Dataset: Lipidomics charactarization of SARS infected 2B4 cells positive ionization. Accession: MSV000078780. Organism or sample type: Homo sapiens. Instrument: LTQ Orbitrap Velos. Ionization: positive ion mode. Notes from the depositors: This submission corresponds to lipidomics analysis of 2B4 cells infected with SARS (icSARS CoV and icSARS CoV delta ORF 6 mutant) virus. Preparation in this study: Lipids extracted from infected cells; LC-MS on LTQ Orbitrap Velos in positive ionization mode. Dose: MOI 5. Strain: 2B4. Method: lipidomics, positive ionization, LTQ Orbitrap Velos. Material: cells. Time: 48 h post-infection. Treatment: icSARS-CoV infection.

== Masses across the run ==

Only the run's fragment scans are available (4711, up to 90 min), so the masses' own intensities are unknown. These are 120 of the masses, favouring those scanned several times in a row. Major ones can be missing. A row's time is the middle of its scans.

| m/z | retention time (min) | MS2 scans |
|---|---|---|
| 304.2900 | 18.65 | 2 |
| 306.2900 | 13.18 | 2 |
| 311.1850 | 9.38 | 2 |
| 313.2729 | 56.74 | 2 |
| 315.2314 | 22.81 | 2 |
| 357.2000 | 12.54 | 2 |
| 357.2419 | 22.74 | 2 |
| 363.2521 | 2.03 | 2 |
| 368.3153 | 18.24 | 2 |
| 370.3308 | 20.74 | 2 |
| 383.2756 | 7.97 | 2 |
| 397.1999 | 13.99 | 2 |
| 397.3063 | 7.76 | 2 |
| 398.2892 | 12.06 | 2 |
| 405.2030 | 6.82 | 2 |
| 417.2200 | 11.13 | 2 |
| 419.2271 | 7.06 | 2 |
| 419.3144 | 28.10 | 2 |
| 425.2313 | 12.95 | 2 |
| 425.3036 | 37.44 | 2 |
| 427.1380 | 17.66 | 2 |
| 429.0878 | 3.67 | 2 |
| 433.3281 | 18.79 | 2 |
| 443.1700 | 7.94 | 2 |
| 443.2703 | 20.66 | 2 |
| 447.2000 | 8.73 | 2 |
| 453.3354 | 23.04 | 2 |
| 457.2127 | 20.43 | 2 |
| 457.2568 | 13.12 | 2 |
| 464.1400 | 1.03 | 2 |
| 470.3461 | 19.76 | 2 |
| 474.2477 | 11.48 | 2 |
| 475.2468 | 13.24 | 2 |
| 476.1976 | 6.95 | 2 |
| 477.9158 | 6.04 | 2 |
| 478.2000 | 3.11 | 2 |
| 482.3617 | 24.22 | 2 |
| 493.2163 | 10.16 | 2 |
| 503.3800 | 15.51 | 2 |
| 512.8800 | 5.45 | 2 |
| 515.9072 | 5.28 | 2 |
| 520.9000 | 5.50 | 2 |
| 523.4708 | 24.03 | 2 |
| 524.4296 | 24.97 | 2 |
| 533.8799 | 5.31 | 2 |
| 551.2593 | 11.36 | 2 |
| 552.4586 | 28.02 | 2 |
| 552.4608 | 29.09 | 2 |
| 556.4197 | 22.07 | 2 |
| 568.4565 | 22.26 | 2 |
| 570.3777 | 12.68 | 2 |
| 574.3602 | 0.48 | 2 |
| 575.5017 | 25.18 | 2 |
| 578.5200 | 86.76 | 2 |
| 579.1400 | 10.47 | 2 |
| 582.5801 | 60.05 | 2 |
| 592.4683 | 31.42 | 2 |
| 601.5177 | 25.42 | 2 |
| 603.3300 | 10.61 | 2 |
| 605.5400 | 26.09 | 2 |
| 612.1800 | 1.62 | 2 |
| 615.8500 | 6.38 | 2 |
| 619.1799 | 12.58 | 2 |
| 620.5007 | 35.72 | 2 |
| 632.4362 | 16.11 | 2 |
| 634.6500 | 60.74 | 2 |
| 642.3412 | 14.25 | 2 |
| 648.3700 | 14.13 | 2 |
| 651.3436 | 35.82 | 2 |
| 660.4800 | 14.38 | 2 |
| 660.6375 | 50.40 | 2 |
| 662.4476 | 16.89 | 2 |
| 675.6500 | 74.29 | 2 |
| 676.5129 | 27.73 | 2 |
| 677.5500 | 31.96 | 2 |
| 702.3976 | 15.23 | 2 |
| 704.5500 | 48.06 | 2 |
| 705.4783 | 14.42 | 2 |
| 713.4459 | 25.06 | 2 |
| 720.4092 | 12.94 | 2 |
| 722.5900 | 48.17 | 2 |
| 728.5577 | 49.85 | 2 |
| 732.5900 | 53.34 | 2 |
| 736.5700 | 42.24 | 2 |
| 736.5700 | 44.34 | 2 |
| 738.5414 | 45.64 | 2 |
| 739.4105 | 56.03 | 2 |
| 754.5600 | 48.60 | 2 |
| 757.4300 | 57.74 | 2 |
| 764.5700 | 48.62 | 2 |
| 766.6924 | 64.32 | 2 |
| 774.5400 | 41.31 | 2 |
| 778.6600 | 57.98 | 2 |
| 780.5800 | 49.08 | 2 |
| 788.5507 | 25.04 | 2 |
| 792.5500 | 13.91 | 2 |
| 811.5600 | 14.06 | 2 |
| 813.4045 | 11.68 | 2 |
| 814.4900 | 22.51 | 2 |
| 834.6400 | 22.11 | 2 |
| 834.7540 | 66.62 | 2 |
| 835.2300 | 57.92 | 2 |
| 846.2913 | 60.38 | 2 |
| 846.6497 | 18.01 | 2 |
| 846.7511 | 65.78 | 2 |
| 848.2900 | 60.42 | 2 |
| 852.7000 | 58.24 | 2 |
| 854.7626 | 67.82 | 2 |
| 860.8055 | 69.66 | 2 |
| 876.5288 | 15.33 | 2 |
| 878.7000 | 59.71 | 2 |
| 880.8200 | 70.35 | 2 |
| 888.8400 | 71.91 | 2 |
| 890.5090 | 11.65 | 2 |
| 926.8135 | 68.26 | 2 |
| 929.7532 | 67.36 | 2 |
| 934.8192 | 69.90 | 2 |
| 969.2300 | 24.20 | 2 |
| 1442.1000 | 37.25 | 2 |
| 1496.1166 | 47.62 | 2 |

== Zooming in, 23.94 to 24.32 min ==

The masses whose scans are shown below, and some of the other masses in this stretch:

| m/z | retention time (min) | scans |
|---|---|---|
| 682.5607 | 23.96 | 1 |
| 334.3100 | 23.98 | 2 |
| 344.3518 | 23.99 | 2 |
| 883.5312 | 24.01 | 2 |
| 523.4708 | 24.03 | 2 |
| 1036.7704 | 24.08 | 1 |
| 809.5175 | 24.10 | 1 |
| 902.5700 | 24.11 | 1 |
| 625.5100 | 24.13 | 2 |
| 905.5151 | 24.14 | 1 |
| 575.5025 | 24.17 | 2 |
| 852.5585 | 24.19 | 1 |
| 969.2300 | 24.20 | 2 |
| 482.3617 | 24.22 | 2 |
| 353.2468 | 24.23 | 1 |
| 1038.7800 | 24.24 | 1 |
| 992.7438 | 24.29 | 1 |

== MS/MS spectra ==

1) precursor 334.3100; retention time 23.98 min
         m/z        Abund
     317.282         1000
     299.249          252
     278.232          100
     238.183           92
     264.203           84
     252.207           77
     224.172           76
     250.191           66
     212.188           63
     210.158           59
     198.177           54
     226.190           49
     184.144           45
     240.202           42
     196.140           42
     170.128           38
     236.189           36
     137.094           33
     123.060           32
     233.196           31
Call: Tentative composition C22H40NO+.

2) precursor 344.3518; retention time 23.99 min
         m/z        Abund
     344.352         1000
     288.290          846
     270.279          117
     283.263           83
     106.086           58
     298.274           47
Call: Composition C21H46NO2+; not identified further. Estimated probability 0.97.

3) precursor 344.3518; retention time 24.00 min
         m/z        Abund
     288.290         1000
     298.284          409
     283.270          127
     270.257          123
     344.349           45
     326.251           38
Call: Losses from the precursor: C4H8 to 288.290. Composition C21H46NO2+; not identified further. This scan alone may not settle the call. Estimated probability 0.95.

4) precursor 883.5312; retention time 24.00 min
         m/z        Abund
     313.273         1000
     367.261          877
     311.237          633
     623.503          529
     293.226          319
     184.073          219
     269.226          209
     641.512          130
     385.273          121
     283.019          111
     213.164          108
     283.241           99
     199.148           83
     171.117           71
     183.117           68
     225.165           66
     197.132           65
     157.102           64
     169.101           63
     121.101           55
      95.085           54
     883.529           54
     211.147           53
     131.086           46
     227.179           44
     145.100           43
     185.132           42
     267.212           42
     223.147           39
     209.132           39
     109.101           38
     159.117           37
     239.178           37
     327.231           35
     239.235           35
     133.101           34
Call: Fragments: 313.273 C19H37O3+, 311.237 C22H31O+, 293.226 C22H29+. [M+H]+ of PI 38:6, C47H79O13P. Estimated probability 0.96.

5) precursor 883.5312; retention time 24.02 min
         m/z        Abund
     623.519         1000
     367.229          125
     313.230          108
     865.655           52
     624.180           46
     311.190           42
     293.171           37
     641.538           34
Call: A weak lead: PI 38:6, C47H79O13P, [M+H]+. This scan alone may not settle the call. Estimated probability 0.67.

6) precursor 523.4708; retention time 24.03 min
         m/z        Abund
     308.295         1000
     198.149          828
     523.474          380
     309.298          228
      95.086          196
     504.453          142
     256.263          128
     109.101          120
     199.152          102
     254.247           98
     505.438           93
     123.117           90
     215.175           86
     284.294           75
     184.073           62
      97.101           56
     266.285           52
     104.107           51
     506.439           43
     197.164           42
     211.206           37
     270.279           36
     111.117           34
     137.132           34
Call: Small ions: 123.117 C9H15+, 109.101 C8H13+, 104.107 C5H14NO+, 97.101 C7H13+, 95.086 C7H11+.

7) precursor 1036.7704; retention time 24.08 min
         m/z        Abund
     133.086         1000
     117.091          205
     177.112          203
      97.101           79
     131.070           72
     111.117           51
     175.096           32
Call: C52H110NO18+; most likely C52H106O18 as [M+NH4]+. No structure assigned. Estimated probability 0.78.
Possible structures for C52H106O18 [M+NH4]+ (probability): CCCCCCCCCCCCCCCCCCOCCOCCOCCOCCOCCOCCOCCOCCOCCOCCOCCOCCOCCOCCOCCOCCOCCO, p=48% | not listed, p=52%

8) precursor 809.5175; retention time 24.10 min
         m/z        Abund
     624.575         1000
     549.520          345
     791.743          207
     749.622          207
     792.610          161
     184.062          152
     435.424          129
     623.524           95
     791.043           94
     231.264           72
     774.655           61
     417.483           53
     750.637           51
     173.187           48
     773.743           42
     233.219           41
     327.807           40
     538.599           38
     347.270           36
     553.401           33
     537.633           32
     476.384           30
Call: Tentative composition C41H78O13P+. This scan alone may not settle the call. Some main peaks are unassigned, so the spectrum may be mixed.

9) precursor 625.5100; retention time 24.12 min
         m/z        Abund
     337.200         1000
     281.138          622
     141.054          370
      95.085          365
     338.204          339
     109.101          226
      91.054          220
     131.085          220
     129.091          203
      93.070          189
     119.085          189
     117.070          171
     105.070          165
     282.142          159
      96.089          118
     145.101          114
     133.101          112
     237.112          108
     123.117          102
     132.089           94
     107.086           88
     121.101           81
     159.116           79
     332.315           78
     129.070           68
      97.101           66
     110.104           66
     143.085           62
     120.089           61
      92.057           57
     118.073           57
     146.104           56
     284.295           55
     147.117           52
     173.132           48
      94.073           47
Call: Small ions: 141.054 C7H9O3+, 131.085 C10H11+, 109.101 C8H13+, 95.085 C7H11+, 91.054 C7H7+.

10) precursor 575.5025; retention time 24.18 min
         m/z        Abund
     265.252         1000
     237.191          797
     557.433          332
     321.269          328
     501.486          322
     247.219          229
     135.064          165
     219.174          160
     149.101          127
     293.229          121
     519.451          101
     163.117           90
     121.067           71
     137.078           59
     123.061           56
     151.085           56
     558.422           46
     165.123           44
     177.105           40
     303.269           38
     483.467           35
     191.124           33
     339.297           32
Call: Tentative composition C37H67O4+.

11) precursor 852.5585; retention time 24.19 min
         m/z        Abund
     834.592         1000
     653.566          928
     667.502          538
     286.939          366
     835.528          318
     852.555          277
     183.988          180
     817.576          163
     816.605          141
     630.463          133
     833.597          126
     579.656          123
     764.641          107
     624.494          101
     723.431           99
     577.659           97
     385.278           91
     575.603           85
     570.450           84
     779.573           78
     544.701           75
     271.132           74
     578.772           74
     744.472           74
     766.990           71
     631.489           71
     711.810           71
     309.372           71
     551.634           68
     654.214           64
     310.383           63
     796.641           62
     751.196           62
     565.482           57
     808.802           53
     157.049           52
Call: Tentative composition C43H83NO13P+. This scan alone may not settle the call.

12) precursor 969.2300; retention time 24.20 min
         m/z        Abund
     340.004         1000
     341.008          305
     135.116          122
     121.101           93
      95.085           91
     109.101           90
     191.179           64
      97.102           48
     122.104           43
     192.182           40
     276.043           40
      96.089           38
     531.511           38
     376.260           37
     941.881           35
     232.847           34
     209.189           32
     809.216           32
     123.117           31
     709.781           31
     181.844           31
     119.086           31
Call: Small ions: 135.116 C10H15+, 121.101 C9H13+, 109.101 C8H13+, 95.085 C7H11+.

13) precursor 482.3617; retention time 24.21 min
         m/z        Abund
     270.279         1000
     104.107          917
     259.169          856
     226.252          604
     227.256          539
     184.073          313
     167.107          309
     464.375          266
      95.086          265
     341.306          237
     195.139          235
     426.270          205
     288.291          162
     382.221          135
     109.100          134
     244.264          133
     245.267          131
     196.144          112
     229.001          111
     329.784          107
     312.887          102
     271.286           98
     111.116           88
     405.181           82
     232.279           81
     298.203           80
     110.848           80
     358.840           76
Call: Ranked ion formulas (unconfirmed): C31H48NO3+, score 0.75. The first would be C31H47NO3 as [M+H]+. Under C31H48NO3+: fragment formulas: 270.279 C17H36NO+, 259.169 C17H23O2+, 104.107 C5H14NO+.

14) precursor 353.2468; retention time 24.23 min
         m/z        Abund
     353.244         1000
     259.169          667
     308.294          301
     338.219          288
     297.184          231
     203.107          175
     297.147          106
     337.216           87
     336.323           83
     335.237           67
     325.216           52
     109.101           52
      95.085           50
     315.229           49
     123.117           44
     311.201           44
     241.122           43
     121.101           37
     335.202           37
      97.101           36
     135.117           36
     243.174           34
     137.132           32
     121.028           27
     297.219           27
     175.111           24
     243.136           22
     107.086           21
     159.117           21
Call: Losses from the precursor: C4H8 to 297.184. Small ions: 123.117 C9H15+, 121.101 C9H13+, 109.101 C8H13+, 97.101 C7H13+, 95.085 C7H11+.

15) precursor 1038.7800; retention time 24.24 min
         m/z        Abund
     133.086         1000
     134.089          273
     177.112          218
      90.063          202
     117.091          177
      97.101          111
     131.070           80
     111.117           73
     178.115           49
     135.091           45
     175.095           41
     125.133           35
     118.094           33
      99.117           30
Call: Small ions: 133.086 C6H13O3+, 131.070 C6H11O3+, 117.091 C6H13O2+, 111.117 C8H15+, 97.101 C7H13+.

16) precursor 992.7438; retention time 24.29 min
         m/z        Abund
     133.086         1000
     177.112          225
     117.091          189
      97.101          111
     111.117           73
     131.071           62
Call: Assigned product ions: 177.112 C8H17O4+, 133.086 C6H13O3+, 117.091 C6H13O2+. C50H106NO17+; most likely C50H102O17 as [M+NH4]+. No structure assigned. Estimated probability 0.89.
Possible structures for C50H102O17 [M+NH4]+ (probability): CCCCCCCCCCCCCCCCCCOCCOCCOCCOCCOCCOCCOCCOCCOCCOCCOCCOCCOCCOCCOCCOCCO, p=50% | CC(C)CCCCCCCCCCCCCCCOCCOCCOCCOCCOCCOCCOCCOCCOCCOCCOCCOCCOCCOCCOCCOCCO, p=5% | not listed, p=45%

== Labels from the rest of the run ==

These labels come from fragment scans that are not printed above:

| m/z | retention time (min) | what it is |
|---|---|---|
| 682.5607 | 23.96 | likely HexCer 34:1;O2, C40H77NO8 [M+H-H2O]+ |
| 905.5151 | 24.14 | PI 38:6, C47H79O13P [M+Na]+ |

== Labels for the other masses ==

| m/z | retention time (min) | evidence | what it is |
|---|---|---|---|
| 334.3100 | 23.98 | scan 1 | tentatively C22H40NO+ |
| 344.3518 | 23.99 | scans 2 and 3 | C21H46NO2+ |
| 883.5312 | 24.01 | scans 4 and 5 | PI 38:6, C47H79O13P [M+H]+ |
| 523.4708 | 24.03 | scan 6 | unlabelled |
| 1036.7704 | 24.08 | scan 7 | probably C52H106O18 [M+NH4]+ |
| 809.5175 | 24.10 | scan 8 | tentatively C41H78O13P+ (the spectrum may be mixed) |
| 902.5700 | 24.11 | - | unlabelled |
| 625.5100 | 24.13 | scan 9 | unlabelled |
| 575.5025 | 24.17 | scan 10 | tentatively C37H67O4+ |
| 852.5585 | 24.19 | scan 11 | tentatively C43H83NO13P+ |
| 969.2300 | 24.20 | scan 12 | unlabelled |
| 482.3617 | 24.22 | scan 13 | unlabelled |
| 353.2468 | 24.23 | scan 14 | unlabelled |
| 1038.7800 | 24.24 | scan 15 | unlabelled |
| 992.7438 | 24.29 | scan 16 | probably C50H102O17 [M+NH4]+ |